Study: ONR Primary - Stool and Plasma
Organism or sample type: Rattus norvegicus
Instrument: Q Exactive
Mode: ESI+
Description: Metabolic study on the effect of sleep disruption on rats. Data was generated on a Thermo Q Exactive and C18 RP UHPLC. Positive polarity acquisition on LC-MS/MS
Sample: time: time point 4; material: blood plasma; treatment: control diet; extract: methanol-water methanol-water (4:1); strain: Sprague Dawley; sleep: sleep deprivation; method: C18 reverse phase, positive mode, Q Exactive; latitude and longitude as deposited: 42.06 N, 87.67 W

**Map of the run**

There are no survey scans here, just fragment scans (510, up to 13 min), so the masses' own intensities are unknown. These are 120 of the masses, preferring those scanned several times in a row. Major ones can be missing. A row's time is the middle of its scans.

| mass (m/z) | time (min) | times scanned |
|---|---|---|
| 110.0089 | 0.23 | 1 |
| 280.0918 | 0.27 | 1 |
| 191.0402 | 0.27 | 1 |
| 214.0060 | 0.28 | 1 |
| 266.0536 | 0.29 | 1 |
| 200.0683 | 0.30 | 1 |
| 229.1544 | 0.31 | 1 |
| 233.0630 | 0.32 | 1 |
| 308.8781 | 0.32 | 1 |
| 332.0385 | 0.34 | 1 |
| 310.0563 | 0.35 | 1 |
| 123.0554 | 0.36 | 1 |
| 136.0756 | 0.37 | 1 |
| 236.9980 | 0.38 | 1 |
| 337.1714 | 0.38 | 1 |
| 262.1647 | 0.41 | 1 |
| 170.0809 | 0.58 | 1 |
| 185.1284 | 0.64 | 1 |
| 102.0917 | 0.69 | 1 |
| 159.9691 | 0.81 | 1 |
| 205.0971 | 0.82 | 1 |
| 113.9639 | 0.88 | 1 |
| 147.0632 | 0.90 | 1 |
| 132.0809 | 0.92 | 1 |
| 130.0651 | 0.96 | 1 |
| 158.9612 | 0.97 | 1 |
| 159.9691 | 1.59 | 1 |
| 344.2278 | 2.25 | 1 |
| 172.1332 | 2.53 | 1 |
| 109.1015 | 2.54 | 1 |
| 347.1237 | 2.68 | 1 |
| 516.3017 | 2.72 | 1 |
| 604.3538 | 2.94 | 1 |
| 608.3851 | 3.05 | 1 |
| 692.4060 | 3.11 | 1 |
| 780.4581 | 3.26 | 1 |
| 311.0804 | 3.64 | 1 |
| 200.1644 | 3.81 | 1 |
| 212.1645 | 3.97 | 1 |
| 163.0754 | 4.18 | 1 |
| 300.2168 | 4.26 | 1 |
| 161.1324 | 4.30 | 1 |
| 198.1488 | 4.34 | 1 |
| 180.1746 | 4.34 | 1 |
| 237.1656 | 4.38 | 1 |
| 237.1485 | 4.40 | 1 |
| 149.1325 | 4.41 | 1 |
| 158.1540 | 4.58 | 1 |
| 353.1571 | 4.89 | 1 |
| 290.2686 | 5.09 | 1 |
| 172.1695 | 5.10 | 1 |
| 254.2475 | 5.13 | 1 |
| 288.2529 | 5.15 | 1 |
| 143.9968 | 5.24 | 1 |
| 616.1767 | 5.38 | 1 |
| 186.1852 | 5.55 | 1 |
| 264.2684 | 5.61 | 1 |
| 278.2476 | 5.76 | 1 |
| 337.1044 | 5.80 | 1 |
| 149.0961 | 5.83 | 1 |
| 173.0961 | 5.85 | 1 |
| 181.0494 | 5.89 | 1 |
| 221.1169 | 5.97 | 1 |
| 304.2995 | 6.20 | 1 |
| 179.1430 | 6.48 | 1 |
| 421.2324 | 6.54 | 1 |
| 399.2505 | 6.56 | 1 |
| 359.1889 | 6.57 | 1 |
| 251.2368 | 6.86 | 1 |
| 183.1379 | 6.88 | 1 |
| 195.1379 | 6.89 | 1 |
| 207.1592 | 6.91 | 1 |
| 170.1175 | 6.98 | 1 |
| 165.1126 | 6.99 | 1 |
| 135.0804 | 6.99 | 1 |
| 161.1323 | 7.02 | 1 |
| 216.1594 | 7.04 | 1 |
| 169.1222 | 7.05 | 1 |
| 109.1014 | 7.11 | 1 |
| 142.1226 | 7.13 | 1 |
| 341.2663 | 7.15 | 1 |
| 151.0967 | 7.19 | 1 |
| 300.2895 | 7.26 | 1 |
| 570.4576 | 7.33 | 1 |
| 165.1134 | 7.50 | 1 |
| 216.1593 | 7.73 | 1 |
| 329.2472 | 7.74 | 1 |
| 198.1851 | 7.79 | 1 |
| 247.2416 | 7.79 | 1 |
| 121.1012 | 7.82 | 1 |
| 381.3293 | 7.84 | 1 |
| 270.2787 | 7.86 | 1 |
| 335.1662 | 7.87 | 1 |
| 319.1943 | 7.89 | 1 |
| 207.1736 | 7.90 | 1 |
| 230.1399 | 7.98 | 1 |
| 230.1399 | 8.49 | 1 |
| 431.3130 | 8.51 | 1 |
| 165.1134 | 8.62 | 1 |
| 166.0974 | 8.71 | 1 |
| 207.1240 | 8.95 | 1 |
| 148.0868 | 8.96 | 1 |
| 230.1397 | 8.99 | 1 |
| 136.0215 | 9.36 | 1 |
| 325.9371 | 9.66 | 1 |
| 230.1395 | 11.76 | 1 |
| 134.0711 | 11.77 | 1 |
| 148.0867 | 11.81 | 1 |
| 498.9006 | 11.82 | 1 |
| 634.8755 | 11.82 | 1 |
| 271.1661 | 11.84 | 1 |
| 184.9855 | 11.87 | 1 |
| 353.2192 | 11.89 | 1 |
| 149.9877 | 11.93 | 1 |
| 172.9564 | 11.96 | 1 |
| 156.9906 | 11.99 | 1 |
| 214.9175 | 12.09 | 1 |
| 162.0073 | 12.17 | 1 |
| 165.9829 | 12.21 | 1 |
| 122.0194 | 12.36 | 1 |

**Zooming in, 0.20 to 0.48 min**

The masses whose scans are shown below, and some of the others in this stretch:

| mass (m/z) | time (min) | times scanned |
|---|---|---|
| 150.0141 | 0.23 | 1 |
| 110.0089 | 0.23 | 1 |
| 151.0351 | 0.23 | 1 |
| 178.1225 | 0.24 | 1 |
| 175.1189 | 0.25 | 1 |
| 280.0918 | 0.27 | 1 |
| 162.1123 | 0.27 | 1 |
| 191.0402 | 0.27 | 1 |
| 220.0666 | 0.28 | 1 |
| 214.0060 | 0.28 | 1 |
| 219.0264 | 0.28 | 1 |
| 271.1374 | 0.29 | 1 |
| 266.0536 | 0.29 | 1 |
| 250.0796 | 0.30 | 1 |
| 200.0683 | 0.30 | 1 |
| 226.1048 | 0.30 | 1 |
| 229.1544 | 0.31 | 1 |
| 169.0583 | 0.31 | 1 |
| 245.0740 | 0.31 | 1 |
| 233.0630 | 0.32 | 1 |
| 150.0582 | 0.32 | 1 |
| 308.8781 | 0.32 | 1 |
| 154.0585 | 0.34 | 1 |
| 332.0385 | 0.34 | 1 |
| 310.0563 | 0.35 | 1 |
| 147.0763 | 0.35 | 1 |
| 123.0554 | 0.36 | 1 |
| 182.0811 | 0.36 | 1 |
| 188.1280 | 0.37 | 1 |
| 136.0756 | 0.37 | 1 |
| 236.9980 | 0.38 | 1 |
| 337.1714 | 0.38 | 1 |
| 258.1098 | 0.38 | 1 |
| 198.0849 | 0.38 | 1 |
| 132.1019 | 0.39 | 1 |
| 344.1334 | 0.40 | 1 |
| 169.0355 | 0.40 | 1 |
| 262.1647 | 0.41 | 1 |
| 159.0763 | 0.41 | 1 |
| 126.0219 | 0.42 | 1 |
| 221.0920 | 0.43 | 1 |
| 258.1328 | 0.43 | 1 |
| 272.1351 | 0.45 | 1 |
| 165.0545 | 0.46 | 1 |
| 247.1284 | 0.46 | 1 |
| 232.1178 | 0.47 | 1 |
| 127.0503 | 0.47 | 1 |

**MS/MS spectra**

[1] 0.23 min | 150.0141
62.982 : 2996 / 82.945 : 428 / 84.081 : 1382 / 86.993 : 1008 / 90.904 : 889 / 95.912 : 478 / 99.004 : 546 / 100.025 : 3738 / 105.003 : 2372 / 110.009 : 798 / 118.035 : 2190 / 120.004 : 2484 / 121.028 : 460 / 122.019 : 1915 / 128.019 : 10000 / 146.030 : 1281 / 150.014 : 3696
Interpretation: Likely magnesium adduct ion: MgC4H7O3Na+. (p = 0.59)

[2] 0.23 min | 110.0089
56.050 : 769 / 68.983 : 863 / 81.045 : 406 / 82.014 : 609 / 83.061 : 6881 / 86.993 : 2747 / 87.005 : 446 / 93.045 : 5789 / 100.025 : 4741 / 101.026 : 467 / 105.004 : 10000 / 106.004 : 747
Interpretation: Likely magnesium adduct ion: MgC3H4NO2+. (p = 0.80)

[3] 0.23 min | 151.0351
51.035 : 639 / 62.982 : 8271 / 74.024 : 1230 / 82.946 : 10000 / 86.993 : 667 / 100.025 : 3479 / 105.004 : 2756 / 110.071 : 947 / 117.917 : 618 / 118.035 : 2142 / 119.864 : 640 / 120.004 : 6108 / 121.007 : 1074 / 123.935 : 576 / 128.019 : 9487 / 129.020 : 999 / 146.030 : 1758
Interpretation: Likely magnesium adduct ion: MgC5H7N2O2+. A better scan would help confirm this. (p = 0.77)

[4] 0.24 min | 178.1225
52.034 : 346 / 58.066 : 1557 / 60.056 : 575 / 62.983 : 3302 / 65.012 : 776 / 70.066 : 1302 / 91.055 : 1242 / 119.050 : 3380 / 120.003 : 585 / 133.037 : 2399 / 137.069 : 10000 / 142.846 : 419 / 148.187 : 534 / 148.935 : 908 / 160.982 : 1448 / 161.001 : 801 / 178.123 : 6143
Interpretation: Tentative composition C11H16NO+.

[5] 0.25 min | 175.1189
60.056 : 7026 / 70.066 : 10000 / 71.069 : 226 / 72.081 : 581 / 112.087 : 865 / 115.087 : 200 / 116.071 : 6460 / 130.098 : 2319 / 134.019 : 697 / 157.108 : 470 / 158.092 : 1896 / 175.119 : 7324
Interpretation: Tentatively Arginine, NC(N)=NCCCC(N)C(=O)O (C6H14N4O2, [M+H]+). (p = 0.69).
Fragment ions: 175.119: C6H15N4O2+ precursor; 158.092: C6H12N3O2+; 157.108: C6H13N4O+; 130.098: C5H12N3O+; 116.071: C5H10NO2+; 112.087: C5H10N3+; 72.081: C4H10N+; 70.066: C4H8N+
Chance of each structure for C6H14N4O2 [M+H]+: Arginine, NC(N)=NCCCC(N)C(=O)O: 0.69; none of these: 0.31

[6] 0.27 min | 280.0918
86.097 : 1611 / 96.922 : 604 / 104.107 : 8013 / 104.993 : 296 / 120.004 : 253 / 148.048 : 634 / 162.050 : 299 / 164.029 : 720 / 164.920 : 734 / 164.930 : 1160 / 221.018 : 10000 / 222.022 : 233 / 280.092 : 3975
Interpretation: [M+Na]+ of C8H20NO6P, probably Glycero-3-phosphocholine, C[N+](C)(C)CCOP(=O)([O-])OCC(O)CO. (p = 0.86). Class: Glycerophospholipids.
Fragment ions: 280.092: C8H20NNaO6P+ precursor; 221.018: C5H11NaO6P+; 104.107: C5H14NO+ choline; 86.097: C5H12N+
Chance of each structure for C8H20NO6P [M+Na]+: Glycero-3-phosphocholine, C[N+](C)(C)CCOP(=O)([O-])OCC(O)CO: 0.86; beta-glycerylphosphocholine, C[N+](C)(C)CCOP(=O)([O-])OC(CO)CO: 0.03; none of these: 0.11

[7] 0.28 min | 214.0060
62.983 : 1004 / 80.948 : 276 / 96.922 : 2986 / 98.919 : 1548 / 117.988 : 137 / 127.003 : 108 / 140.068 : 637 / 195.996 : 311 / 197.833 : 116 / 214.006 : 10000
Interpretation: Reads as inorganic or metal-containing ion. (p = 0.80)

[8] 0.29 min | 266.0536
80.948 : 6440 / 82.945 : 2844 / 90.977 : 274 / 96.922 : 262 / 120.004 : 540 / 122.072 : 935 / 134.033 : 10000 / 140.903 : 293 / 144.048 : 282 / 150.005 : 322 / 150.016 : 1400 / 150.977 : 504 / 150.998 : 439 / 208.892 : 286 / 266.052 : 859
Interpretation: Tentative composition C9H13KN3O4+. A better scan would help confirm this.

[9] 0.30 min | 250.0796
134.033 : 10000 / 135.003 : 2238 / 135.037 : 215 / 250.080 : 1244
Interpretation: [M+Na]+ of C9H13N3O4; a weak lead is Deoxycytidine, N=c1ccn(C2CC(O)C(CO)O2)c(O)n1 or something close to it. (p = 0.56).
Fragment ions: 250.080: C9H13N3NaO4+ precursor; 134.033: C4H5N3NaO+
Chance of each structure for C9H13N3O4 [M+Na]+: Deoxycytidine, N=c1ccn(C2CC(O)C(CO)O2)c(O)n1: 0.49; none of these: 0.51

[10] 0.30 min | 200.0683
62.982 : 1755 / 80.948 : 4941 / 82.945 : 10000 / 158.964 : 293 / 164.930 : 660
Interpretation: The ion is C7H15KNO3+. This ion alone may not settle the call. Much of the strong signal is not assigned to this ion.

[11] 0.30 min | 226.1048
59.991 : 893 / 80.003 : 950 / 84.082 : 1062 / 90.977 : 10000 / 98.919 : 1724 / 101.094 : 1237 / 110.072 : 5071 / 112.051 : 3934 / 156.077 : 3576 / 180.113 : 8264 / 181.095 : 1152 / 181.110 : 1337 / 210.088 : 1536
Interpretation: The ion is C9H17NNaO4+. This ion alone may not settle the call.

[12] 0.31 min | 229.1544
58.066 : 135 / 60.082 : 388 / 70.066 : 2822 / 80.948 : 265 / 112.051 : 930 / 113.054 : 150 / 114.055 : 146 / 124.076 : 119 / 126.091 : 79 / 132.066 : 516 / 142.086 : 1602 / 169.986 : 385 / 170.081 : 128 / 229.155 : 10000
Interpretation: [M]+ of C11H21N2O3, probably Tmap, CC(C(=O)N1CCCC1C(=O)[O-])[N+](C)(C)C. (p = 0.70).
Fragment ions: 229.155: C11H21N2O3+ precursor; 170.081: C8H12NO3+; 142.086: C7H12NO2+; 132.066: C5H10NO3+; 124.076: C7H10NO+; 70.066: C4H8N+ pyrrolinium (proline/pyrrolidine immonium); 60.082: C3H10N+ protonated trimethylamine; 58.066: C3H8N+
Chance of each structure for C11H20N2O3 [M]+: Tmap, CC(C(=O)N1CCCC1C(=O)[O-])[N+](C)(C)C: 0.70; none of these: 0.30

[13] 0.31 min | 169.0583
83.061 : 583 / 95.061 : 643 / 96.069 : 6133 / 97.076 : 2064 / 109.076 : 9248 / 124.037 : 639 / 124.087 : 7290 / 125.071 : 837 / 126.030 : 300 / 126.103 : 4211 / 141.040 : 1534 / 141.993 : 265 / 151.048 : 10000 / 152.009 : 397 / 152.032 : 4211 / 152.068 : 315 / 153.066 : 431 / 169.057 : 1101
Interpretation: [M+Na]+ of C5H10N2O3: Glutamine, NC(=O)CCC(N)C(=O)O. (p = 0.93). Class: Carboxylic acids and derivatives.
Fragment ions: 169.057: C5H10N2NaO3+ precursor; 152.032: C5H7NNaO3+; 151.048: C5H8N2NaO2+; 124.037: C4H7NNaO2+; 95.061: C5H7N2+; 83.061: C4H7N2+
Chance of each structure for C5H10N2O3 [M+Na]+: Glutamine, NC(=O)CCC(N)C(=O)O: 0.93; none of these: 0.07

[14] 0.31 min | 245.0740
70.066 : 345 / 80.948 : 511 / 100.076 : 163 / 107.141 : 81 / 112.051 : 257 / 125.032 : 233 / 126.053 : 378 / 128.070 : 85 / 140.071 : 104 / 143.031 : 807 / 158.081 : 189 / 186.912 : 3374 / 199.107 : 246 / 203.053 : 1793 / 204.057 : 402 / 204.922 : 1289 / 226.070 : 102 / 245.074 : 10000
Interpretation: Likely formula C7H14N2O6 ([M+Na]+, ion C7H14N2NaO6+).

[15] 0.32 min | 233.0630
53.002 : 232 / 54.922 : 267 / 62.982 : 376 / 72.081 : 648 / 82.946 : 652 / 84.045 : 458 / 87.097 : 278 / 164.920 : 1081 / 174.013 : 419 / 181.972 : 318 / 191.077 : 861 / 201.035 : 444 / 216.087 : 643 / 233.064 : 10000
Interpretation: Tentative composition C7H14NaO7+. This ion alone may not settle the call.

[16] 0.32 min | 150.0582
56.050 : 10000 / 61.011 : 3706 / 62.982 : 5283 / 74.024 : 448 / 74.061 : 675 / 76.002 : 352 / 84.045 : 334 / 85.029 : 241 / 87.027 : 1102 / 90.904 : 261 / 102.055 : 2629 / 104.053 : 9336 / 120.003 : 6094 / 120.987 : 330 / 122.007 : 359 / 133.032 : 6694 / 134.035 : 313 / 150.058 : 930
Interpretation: [M+H]+ of C5H11NO2S, probably Methionine, CSCCC(N)C(=O)O. (p = 0.89). Class: Carboxylic acids and derivatives.
Fragment ions: 150.058: C5H12NO2S+ precursor; 133.032: C5H9O2S+; 104.053: C4H10NS+; 102.055: C4H8NO2+; 87.027: C4H7S+; 74.061: C3H8NO+; 74.024: C2H4NO2+; 61.011: C2H5S+; 56.050: C3H6N+
Chance of each structure for C5H11NO2S [M+H]+: Methionine, CSCCC(N)C(=O)O: 0.89; none of these: 0.11

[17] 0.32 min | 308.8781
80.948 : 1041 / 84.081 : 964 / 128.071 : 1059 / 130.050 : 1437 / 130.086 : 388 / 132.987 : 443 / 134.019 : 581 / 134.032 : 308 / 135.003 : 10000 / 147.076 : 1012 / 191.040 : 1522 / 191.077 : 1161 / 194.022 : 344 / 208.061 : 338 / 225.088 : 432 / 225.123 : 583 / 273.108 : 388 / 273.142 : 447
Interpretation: Low-mass fragments fit 84.081 C5H10N+.

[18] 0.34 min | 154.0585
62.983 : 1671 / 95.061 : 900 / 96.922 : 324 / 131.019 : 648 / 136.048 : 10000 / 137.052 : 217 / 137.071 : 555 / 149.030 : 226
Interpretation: Precursor loses H2O to 136.048. Formula candidates: C4H9N3NaO2+ 0.30.

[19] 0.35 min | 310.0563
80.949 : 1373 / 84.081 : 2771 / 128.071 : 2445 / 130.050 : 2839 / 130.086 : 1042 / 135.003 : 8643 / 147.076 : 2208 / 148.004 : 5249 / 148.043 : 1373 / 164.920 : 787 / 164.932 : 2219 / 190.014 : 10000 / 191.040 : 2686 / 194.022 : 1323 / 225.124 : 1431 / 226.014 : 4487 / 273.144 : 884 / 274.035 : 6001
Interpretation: Tentative composition C8H17NNaO8S+. The call may need more than this one scan. (p = 0.69).
Fragment ions: 190.014: C4H9NNaO4S+; 148.043: C5H10NO2S+; 148.004: C2H7NNaO3S+; 130.086: C6H12NO2+; 130.050: C5H8NO3+; 128.071: C6H10NO2+; 84.081: C5H10N+
Chance of each structure for C8H17NO8S [M+Na]+: O=CC(NCCS(=O)(=O)O)C(O)C(O)C(O)CO (in silico): 0.12; none of these: 0.88

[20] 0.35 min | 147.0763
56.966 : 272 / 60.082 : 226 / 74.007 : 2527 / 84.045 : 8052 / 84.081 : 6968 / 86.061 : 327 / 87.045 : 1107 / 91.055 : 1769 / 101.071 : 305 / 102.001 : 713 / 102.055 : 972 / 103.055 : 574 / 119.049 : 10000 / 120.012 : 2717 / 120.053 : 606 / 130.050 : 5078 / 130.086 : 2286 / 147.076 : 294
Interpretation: Elutes with scan 13, and the two masses fit one molecule, C5H10N2O3, as [M+Na]+ there and [M+H]+ here. That would make the ion C5H11N2O3+.

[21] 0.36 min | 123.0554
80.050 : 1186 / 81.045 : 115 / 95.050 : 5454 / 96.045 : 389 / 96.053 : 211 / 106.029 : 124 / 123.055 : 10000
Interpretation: The ion is C6H7N2O+.

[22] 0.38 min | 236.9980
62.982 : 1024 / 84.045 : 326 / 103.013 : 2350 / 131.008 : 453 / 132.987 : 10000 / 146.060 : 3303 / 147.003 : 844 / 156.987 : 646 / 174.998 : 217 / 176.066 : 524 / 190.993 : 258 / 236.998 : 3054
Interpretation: Reads as inorganic or metal-containing ion. A better scan would help confirm this. (p = 0.78)

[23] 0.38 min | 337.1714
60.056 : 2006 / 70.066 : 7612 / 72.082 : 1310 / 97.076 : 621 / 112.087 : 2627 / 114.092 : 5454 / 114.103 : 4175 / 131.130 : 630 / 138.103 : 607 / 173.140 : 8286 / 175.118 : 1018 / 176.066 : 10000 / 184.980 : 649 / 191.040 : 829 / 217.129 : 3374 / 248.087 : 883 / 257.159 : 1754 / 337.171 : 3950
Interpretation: Likely formula C12H24N4O7 ([M+H]+, ion C12H25N4O7+). A better scan would help confirm this. (p = 0.92).
Fragment ions: 337.171: C12H25N4O7+ precursor; 217.129: C8H17N4O3+; 175.118: C6H15N4O2+; 173.140: C7H17N4O+; 138.103: C7H12N3+; 131.130: C5H15N4+; 114.103: C5H12N3+; 114.092: C6H12NO+; 112.087: C5H10N3+; 97.076: C5H9N2+; 72.082: C4H10N+; 70.066: C4H8N+
Chance of each structure for C12H24N4O7 [M+H]+: N2-Fructopyranosylarginine, N=C(N)NCCCC(NCC1(O)OCC(O)C(O)C1O)C(=O)O: 0.09; NC(N)=NCCCC(NCC(=O)C(O)C(O)C(O)CO)C(=O)O: 0.05; NC(N)=NCCCC(NC1C(O)OC(CO)C(O)C1O)C(=O)O: 0.03; none of these: 0.83

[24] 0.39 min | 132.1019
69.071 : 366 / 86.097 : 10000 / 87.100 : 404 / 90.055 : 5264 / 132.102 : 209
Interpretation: [M+H]+ of C6H13NO2; a weak lead is Leucine, CC(C)CC(N)C(=O)O or something close to it. (p = 0.56). Class: Carboxylic acids and derivatives.
Fragment ions: 132.102: C6H14NO2+ precursor; 90.055: C3H8NO2+; 86.097: C5H12N+

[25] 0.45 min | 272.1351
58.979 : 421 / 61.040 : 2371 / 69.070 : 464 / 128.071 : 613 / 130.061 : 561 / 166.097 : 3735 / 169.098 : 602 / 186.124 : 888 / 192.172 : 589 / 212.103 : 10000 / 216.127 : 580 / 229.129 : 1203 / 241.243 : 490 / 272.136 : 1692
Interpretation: Tentative composition C10H18N5O4+. (p = 0.71).
Fragment ions: 272.136: C10H18N5O4+ precursor; 229.129: C9H17N4O3+; 212.103: C9H14N3O3+; 186.124: C8H16N3O2+; 169.098: C8H13N2O2+; 166.097: C8H12N3O+; 130.061: C4H8N3O2+; 128.071: C6H10NO2+; 69.070: C5H9+

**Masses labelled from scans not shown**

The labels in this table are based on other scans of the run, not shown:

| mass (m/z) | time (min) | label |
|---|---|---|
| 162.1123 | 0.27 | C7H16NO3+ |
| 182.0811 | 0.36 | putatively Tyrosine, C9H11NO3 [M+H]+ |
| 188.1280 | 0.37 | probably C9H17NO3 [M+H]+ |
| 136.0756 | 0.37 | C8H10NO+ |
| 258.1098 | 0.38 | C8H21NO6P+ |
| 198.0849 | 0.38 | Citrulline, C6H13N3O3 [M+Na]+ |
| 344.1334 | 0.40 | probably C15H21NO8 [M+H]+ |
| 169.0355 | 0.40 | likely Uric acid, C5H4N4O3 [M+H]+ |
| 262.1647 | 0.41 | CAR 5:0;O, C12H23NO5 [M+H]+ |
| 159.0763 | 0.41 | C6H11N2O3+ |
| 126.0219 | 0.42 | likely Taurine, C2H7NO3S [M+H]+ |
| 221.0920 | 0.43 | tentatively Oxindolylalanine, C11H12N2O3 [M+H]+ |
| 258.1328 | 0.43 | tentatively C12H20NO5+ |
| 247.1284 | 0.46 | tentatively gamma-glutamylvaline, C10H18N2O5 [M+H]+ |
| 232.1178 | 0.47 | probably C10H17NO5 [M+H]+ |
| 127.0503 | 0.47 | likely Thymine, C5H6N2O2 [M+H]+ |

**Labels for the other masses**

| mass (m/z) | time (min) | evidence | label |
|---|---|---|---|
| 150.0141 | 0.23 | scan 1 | probably a magnesium adduct ion |
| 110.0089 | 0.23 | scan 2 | probably a magnesium adduct ion |
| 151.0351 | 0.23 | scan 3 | probably a magnesium adduct ion |
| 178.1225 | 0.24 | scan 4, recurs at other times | tentatively C11H16NO+ (perhaps background, or a peak's tail) |
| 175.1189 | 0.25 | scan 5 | tentatively Arginine, C6H14N4O2 [M+H]+ |
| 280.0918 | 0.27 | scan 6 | likely Glycero-3-phosphocholine, C8H20NO6P [M+Na]+ |
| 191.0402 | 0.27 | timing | probably [M+2Na-H]+ of the molecule that gives 169.0583 (Glutamine) |
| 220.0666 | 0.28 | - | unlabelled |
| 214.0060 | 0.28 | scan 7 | probably an inorganic or metal-containing ion |
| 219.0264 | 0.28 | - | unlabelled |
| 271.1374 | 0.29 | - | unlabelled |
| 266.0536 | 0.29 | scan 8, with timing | probably [M+K]+ of the molecule that gives 250.0796 (tentatively Deoxycytidine or an isomer) |
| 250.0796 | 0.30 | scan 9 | tentatively Deoxycytidine or an isomer, C9H13N3O4 [M+Na]+ |
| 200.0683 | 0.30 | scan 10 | probably C7H15KNO3+ (the spectrum may be mixed) |
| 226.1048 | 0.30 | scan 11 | probably C9H17NNaO4+ |
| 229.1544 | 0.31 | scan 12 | likely Tmap, C11H21N2O3 [M]+ |
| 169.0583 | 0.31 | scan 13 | Glutamine, C5H10N2O3 [M+Na]+ |
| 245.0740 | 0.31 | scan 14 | probably C7H14N2O6 [M+Na]+ |
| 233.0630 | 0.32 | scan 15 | tentatively C7H14NaO7+ |
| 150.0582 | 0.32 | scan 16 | likely Methionine, C5H11NO2S [M+H]+ |
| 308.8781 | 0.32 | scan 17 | unlabelled |
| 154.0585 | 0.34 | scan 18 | unlabelled |
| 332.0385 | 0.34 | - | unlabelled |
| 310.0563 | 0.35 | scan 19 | tentatively C8H17NNaO8S+ |
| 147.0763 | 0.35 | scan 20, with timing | probably [M+H]+ of the molecule that gives 169.0583 (Glutamine) |
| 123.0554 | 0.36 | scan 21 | probably C6H7N2O+ |
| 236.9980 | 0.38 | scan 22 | probably an inorganic or metal-containing ion |
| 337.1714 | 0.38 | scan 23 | probably C12H24N4O7 [M+H]+ |
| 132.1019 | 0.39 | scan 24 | tentatively Leucine or an isomer, C6H13NO2 [M+H]+ |
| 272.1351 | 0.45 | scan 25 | tentatively C10H18N5O4+ |
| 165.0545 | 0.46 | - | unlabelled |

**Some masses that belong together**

- At 0.30 min, 2 masses probably come from one molecule, tentatively Deoxycytidine or an isomer (C9H13N3O4): 250.0796 [M+Na]+ and 266.0536 [M+K]+.
- At 0.31 min, 3 masses probably come from one molecule, Glutamine (C5H10N2O3): 169.0583 [M+Na]+, 147.0763 [M+H]+ and 191.0402 [M+2Na-H]+.